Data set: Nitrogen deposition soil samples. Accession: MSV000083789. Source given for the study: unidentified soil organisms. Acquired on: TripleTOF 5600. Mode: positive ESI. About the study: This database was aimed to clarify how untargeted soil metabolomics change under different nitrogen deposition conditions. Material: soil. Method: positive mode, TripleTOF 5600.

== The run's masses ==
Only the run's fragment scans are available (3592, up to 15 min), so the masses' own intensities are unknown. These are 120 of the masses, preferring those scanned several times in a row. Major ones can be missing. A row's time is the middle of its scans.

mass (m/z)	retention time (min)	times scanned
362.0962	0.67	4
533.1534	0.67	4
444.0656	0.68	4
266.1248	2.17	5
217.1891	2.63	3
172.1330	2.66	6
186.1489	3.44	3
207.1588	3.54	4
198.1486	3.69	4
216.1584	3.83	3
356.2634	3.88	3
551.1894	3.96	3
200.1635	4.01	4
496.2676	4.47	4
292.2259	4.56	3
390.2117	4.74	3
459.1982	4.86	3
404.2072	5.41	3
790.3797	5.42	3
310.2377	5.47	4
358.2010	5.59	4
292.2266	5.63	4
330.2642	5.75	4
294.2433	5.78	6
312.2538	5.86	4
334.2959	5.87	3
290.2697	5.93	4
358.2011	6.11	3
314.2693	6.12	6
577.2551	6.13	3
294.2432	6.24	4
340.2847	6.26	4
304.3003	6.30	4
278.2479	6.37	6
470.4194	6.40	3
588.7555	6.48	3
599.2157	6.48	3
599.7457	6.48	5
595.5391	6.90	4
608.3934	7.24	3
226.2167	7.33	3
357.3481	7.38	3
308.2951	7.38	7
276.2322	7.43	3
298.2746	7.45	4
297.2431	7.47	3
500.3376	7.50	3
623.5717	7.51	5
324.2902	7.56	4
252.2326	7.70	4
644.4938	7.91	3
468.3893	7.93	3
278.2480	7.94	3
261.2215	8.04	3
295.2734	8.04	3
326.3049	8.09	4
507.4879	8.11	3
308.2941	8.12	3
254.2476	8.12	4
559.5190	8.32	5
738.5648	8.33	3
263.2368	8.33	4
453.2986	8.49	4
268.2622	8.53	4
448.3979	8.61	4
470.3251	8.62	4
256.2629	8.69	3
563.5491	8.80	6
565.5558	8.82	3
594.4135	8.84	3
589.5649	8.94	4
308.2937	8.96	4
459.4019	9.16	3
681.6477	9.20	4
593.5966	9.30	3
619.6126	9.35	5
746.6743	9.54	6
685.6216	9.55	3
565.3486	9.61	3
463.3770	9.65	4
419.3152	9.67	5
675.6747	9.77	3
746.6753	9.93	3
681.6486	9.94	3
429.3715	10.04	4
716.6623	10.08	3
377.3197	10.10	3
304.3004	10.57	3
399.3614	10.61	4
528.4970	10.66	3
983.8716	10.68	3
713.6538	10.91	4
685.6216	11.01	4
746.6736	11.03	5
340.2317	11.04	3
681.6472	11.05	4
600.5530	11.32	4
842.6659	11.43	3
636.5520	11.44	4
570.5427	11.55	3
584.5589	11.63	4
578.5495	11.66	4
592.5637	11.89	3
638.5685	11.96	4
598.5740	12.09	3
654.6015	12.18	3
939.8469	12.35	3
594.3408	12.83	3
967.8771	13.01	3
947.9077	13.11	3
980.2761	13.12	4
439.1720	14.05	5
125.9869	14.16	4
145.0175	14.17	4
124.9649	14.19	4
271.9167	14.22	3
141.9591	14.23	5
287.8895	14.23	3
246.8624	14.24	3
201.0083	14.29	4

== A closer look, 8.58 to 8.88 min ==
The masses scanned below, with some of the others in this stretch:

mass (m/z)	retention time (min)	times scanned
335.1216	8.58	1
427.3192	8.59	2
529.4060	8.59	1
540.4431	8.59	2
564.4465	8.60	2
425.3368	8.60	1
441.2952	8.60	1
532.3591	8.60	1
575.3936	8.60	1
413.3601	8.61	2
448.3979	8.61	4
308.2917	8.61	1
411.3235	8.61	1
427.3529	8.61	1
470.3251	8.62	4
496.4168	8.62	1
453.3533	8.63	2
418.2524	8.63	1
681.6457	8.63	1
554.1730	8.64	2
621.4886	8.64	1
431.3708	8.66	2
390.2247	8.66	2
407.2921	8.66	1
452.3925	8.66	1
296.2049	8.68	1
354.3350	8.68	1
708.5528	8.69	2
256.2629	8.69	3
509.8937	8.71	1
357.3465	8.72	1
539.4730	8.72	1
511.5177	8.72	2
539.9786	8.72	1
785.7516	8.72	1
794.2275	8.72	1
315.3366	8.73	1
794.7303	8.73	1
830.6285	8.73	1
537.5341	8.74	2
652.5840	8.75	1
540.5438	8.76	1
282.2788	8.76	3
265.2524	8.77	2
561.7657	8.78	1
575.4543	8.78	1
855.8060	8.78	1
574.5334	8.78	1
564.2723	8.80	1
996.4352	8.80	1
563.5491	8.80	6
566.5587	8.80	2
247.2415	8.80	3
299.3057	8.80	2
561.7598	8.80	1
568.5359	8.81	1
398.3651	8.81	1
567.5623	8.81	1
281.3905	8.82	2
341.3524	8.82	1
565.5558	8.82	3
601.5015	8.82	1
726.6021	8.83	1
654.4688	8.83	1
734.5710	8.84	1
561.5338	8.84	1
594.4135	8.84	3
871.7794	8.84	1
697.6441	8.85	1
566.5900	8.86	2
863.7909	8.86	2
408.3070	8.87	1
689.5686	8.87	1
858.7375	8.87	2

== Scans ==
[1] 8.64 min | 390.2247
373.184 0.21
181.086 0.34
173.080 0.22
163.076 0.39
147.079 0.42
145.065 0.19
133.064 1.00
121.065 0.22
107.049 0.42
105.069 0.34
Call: Composition C22H32NO5+; not identified further. Confidence 0.99.
Peaks: 181.086: C10H13O3+; 173.080: C8H13O4+; 163.076: C10H11O2+; 147.079: C10H11O+; 145.065: C10H9O+; 133.064: C9H9O+; 121.065: C8H9O+; 107.049: C7H7O+; 105.069: C8H9+

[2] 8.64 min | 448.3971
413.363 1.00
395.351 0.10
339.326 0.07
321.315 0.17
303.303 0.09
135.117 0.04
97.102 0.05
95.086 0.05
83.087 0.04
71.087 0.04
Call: Tentatively the lipid MG 22:0;O (C25H50O5, [M+NH4]+). Confidence 0.67.
Peaks: 413.363: C25H49O4+; 395.351: C25H47O3+; 339.326: C22H43O2+; 321.315: C22H41O+; 303.303: C22H39+; 135.117: C10H15+; 97.102: C7H13+; 95.086: C7H11+; 83.087: C6H11+

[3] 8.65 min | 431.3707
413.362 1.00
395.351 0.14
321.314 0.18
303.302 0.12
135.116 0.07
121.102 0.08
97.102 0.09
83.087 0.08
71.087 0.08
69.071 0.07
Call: Appears at about the same time as scan 2, and together they fit one molecule, C25H50O5, as [M+NH4]+ there and [M+H]+ here. That would make the ion C25H51O5+.
Peaks: 413.362: C25H49O4+; 395.351: C25H47O3+; 321.314: C22H41O+; 303.302: C22H39+; 135.116: C10H15+; 121.102: C9H13+; 97.102: C7H13+; 83.087: C6H11+; 69.071: C5H9+

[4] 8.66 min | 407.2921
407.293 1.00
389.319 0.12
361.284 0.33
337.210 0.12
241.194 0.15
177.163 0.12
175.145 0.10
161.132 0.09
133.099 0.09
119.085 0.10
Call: Ion formula probably C28H39O2+. Possibly formed in the source.

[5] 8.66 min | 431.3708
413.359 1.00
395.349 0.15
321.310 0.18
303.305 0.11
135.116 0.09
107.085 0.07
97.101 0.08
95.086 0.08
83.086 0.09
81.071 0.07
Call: Elutes with scan 2, and together they fit one molecule, C25H50O5, as [M+NH4]+ there and [M+H]+ here. So this ion is probably C25H51O5+.
Peaks: 413.359: C25H49O4+; 395.349: C25H47O3+; 303.305: C22H39+; 135.116: C10H15+; 107.085: C8H11+; 97.101: C7H13+; 95.086: C7H11+; 83.086: C6H11+; 81.071: C6H9+

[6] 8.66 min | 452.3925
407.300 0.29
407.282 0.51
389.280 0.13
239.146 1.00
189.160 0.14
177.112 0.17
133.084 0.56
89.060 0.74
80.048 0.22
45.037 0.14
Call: Composition C24H54NO6+; not identified further. This scan alone may not settle the call. Much of the strong signal is not assigned to this ion.

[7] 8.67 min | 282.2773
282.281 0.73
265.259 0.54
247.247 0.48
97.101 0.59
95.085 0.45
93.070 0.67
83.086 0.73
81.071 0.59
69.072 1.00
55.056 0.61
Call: Composition C18H36NO+; not identified further. Confidence 0.96.
Peaks: 282.281: precursor; 97.101: C7H13+; 95.085: C7H11+; 93.070: C7H9+; 83.086: C6H11+; 81.071: C6H9+

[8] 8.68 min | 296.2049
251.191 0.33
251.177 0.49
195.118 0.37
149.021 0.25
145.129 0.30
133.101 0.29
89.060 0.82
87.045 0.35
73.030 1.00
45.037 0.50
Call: Ion formula probably C13H30NO6+. This scan alone may not settle the call. Confidence 0.75.
Structure candidates for C13H26O6 [M+NH4]+, most likely first: CCCCOCCOCCOCCOCCOC=O (in silico): 14%; none of these: 86%
Peaks: 133.101: C10H13+; 89.060: C4H9O2+; 87.045: C4H7O2+; 73.030: C3H5O2+

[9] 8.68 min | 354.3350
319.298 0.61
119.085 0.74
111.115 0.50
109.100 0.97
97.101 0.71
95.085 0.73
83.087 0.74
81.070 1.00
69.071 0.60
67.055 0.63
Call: Composition C22H44NO2+; not identified further. Confidence 1.00.
Peaks: 319.298: C22H39O+; 119.085: C9H11+; 109.100: C8H13+; 97.101: C7H13+; 95.085: C7H11+; 83.087: C6H11+; 81.070: C6H9+; 69.071: C5H9+; 67.055: C5H7+

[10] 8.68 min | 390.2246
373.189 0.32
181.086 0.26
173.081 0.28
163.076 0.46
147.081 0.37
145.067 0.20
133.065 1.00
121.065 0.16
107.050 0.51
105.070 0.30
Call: Composition C22H32NO5+; not identified further. Confidence 0.99.
Peaks: 181.086: C10H13O3+; 173.081: C8H13O4+; 163.076: C10H11O2+; 147.081: C10H11O+; 133.065: C9H9O+; 121.065: C8H9O+; 107.050: C7H7O+; 105.070: C8H9+

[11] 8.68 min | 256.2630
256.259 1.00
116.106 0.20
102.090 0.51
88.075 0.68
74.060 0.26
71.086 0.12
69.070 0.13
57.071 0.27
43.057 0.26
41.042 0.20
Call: Candidate ion formulas, none certain: C16H34NO+, score 0.71. Top candidate: [M+H]+ of C16H33NO. If C16H34NO+: assigned product ions: 116.106 C6H14NO+, 102.090 C5H12NO+, 88.075 C4H10NO+, 74.060 C3H8NO+, 71.086 C5H11+, 69.070 C5H9+, 57.071 C4H9+. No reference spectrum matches.

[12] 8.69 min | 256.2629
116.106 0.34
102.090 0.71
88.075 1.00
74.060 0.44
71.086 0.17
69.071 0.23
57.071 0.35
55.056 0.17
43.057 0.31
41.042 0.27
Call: Candidate ion formulas, none certain: C16H34NO+, score 0.86. Top candidate: [M+H]+ of C16H33NO. If C16H34NO+: fragment formulas: 116.106 C6H14NO+, 102.090 C5H12NO+, 88.075 C4H10NO+, 74.060 C3H8NO+, 71.086 C5H11+, 69.071 C5H9+, 57.071 C4H9+. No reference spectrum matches.

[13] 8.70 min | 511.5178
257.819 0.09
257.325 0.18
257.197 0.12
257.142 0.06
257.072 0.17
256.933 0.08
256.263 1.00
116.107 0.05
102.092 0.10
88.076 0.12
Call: Composition C32H67N2O2+; not identified further. Confidence 1.00.
Peaks: 256.263: C16H34NO+; 116.107: C6H14NO+; 102.092: C5H12NO+; 88.076: C4H10NO+

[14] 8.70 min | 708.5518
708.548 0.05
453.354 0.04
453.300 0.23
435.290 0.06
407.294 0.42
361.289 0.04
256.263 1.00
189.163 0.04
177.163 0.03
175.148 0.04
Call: Candidate ion formulas, none certain: C38H79NO8P+, score 0.39. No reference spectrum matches.

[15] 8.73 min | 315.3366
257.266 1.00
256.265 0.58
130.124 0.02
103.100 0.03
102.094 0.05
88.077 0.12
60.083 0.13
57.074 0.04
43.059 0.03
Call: Losses from the precursor: C3H9N to 256.265. By mass alone: 88.077 C4H10NO+. No formula scored well. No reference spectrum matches.

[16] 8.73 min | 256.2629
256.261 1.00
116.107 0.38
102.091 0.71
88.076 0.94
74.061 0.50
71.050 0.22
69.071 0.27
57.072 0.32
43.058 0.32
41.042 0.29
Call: Candidate ion formulas, none certain: C16H34NO+, score 0.85. Top candidate: [M+H]+ of C16H33NO. If C16H34NO+: fragments: 116.107 C6H14NO+, 102.091 C5H12NO+, 88.076 C4H10NO+, 74.061 C3H8NO+, 71.050 C4H7O+, 69.071 C5H9+. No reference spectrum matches.

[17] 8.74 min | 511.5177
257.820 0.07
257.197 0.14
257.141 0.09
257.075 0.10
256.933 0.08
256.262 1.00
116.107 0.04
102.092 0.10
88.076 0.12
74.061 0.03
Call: Composition C32H67N2O2+; not identified further. Confidence 1.00. Class: Fatty Acyls.
Peaks: 256.262: C16H34NO+; 116.107: C6H14NO+; 102.092: C5H12NO+; 88.076: C4H10NO+

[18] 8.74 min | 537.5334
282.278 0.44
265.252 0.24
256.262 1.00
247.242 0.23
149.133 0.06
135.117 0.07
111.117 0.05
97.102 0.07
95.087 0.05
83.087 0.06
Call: Composition C34H69N2O2+; not identified further. Confidence 0.96. Class: Fatty Acyls.
Peaks: 282.278: C18H36NO+; 265.252: C18H33O+; 256.262: C16H34NO+; 247.242: C18H31+; 149.133: C11H17+; 135.117: C10H15+; 111.117: C8H15+; 97.102: C7H13+; 95.087: C7H11+; 83.087: C6H11+

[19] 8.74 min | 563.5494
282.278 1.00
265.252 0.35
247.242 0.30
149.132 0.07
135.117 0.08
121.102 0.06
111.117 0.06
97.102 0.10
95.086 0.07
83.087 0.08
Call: Composition C36H71N2O2+; not identified further. Confidence 1.00. Class: Fatty Acyls.
Peaks: 282.278: C18H36NO+; 265.252: C18H33O+; 247.242: C18H31+; 149.132: C11H17+; 135.117: C10H15+; 121.102: C9H13+; 111.117: C8H15+; 97.102: C7H13+; 95.086: C7H11+; 83.087: C6H11+

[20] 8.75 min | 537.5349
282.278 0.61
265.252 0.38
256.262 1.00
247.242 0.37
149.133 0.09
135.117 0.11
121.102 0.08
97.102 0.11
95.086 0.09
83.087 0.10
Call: Composition C34H69N2O2+; not identified further. Confidence 0.96.
Peaks: 282.278: C18H36NO+; 265.252: C18H33O+; 256.262: C16H34NO+; 247.242: C18H31+; 149.133: C11H17+; 135.117: C10H15+; 121.102: C9H13+; 97.102: C7H13+; 95.086: C7H11+

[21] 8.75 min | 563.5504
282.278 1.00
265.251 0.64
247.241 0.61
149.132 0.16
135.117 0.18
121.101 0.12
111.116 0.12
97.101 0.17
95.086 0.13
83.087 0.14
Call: Composition C36H71N2O2+; not identified further. Confidence 1.00. Class: Fatty Acyls.
Peaks: 282.278: C18H36NO+; 265.251: C18H33O+; 247.241: C18H31+; 149.132: C11H17+; 135.117: C10H15+; 121.101: C9H13+; 111.116: C8H15+; 97.101: C7H13+; 95.086: C7H11+; 83.087: C6H11+

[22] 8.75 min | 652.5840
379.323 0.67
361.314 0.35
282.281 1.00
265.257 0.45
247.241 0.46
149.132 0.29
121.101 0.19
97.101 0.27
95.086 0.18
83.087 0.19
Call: By mass alone: 121.101 C9H13+, 97.101 C7H13+, 95.086 C7H11+, 83.087 C6H11+. No formula scored well. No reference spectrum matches.

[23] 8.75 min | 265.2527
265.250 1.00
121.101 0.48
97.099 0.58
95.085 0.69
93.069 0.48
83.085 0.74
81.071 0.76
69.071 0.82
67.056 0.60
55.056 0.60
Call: Likely formula C18H34O2 ([M+H-H2O]+, ion C18H33O+). Confidence 0.91.
Peaks: 265.250: precursor; 121.101: C9H13+; 95.085: C7H11+; 93.069: C7H9+; 83.085: C6H11+; 81.071: C6H9+; 69.071: C5H9+; 67.056: C5H7+

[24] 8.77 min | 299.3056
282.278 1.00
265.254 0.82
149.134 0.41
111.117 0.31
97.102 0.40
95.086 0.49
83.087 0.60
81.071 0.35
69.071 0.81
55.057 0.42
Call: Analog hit: FA 18:1 amide | [M+H]+ | delta +17.0265 | +H3N. Ion formula C18H39N2O+. Likely change: ammonia added, most simply the ammonium adduct of the same compound. The link is tentative.
Peaks: 282.278: C18H36NO+; 149.134: C11H17+; 111.117: C8H15+; 97.102: C7H13+; 95.086: C7H11+; 83.087: C6H11+; 81.071: C6H9+; 69.071: C5H9+

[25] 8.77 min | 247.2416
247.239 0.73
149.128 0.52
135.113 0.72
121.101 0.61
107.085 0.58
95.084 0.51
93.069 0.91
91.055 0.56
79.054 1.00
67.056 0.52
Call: Comes out with scan 23, and the two masses fit one molecule, C18H34O2, as [M+H-H2O]+ there and [M+H-2H2O]+ here. Going by this scan only: By mass alone: 107.085 C8H11+, 91.055 C7H7+, 79.054 C6H7+. Commonly read as 91.055 (benzyl or tropylium), though other structures fit. No formula scored well. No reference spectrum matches.

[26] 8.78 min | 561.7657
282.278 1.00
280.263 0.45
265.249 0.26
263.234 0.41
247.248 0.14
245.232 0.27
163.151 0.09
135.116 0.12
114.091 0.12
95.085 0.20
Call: No formula scored well. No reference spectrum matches.

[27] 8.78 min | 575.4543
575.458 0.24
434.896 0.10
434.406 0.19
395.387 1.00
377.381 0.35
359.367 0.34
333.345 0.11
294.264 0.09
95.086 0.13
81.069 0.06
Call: Likely formula C32H62O8 ([M+H]+, ion C32H63O8+). Confidence 0.93.
Structure candidates for C32H62O8 [M+H]+, most likely first: 1-(O-Glucopyranosyl)-3-keto-25R-hexacosanol, CC(O)CCCCCCCCCCCCCCCCCCCCCC(=O)CCOC1OC(CO)C(O)C(O)C1O: 32%; none of these: 68%
Peaks: 575.458: precursor; 395.387: C26H51O2+; 377.381: C26H49O+; 95.086: C7H11+; 81.069: C6H9+

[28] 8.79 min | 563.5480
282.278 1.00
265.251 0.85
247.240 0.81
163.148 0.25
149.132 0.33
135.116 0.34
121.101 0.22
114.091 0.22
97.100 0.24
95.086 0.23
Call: Composition C36H71N2O2+; not identified further. Confidence 1.00.
Peaks: 282.278: C18H36NO+; 265.251: C18H33O+; 163.148: C12H19+; 149.132: C11H17+; 135.116: C10H15+; 121.101: C9H13+; 114.091: C6H12NO+; 97.100: C7H13+; 95.086: C7H11+

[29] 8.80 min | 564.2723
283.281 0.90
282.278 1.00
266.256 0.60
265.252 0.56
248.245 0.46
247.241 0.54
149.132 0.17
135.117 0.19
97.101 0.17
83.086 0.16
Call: By mass alone: 135.117 C10H15+, 97.101 C7H13+, 83.086 C6H11+. No formula scored well. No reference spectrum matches.

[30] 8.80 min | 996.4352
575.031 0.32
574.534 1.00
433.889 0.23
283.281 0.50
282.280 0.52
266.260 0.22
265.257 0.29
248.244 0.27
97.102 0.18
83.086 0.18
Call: By mass alone: 97.102 C7H13+, 83.086 C6H11+. No formula scored well. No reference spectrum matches.

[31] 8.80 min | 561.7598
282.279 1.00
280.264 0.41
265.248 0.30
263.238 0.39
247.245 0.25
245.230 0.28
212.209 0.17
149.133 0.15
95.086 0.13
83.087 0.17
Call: By mass alone: 149.133 C11H17+, 95.086 C7H11+, 83.087 C6H11+. No formula scored well. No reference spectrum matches.

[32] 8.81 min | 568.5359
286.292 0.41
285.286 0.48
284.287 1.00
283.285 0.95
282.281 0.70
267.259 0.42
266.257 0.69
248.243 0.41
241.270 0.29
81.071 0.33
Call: By mass alone: 81.071 C6H9+. No formula scored well. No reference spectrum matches.

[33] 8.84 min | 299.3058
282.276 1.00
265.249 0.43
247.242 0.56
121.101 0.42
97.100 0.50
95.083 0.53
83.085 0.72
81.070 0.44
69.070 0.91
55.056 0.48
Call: Ion formula probably C18H39N2O+. Another ion of the same compound would help confirm this.

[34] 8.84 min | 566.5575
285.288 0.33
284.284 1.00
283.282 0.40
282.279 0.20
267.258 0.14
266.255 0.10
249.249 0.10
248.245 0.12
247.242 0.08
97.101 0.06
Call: By mass alone: 97.101 C7H13+. No formula scored well. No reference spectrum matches.

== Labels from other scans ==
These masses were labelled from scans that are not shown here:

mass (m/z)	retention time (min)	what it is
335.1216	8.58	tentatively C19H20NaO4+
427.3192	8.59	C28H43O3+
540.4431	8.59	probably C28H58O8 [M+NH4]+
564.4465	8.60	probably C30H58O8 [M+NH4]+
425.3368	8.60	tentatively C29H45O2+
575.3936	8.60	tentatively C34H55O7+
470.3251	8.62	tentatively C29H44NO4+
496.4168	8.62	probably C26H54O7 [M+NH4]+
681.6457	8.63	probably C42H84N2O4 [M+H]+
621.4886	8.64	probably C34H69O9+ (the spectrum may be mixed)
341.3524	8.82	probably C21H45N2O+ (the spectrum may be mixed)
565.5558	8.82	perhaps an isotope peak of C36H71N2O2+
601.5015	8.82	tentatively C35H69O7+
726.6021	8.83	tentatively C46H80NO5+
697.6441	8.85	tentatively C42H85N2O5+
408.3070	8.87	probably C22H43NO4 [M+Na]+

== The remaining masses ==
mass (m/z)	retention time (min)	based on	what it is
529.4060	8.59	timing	probably [M+H-H2O]+ of the molecule that gives 564.4465 (C30H58O8)
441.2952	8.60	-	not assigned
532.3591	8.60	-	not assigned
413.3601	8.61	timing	probably [M+H-H2O]+ of the molecule that gives 448.3979 (tentatively MG 22:0;O)
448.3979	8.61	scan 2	tentatively MG 22:0;O, C25H50O5 [M+NH4]+
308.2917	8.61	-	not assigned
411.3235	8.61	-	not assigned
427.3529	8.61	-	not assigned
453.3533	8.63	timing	probably [M+Na]+ of the molecule that gives 448.3979 (tentatively MG 22:0;O)
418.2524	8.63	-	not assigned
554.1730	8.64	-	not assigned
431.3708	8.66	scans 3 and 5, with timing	probably [M+H]+ of the molecule that gives 448.3979 (tentatively MG 22:0;O)
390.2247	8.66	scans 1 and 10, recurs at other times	C22H32NO5+ (perhaps background, or a peak's tail)
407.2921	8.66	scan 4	tentatively C28H39O2+
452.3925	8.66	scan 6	probably C24H54NO6+ (the spectrum may be mixed)
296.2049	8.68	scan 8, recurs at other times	tentatively C13H30NO6+ (perhaps background, or a peak's tail)
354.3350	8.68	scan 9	C22H44NO2+
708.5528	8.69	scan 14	not assigned
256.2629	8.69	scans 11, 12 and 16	not assigned
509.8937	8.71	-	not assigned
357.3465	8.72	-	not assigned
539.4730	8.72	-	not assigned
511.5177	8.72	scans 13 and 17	C32H67N2O2+
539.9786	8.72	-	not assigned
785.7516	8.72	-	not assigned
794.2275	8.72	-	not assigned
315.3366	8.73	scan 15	not assigned
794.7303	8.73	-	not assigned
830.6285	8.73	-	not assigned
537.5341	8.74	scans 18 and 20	C34H69N2O2+
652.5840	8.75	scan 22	not assigned
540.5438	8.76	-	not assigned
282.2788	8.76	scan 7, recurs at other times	C18H36NO+ (perhaps background, or a peak's tail)
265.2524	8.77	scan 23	probably C18H34O2 [M+H-H2O]+
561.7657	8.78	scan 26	not assigned
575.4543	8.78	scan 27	probably C32H62O8 [M+H]+
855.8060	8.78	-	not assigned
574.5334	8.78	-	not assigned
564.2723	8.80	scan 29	not assigned
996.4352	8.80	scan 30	not assigned
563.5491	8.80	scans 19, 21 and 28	C36H71N2O2+
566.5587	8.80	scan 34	not assigned
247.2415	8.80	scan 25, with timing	probably [M+H-2H2O]+ of the molecule that gives 265.2524 (C18H34O2)
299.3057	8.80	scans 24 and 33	C18H39N2O+
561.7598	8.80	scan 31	not assigned
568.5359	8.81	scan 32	not assigned
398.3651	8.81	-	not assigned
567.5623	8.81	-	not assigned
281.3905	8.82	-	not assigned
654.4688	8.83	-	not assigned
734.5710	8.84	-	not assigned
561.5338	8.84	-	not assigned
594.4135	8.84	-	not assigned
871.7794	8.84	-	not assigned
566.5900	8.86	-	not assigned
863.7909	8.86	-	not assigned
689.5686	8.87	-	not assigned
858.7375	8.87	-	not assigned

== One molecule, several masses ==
- At 8.60 min, 2 masses probably come from one molecule, C30H58O8: 564.4465 [M+NH4]+ and 529.4060 [M+H-H2O]+.
- At 8.61 min, 4 masses probably come from one molecule, tentatively MG 22:0;O (C25H50O5): 448.3979 [M+NH4]+, 431.3708 [M+H]+, 453.3533 [M+Na]+ and 413.3601 [M+H-H2O]+.
- At 8.77 min, 2 masses probably come from one molecule, C18H34O2: 265.2524 [M+H-H2O]+ and 247.2415 [M+H-2H2O]+.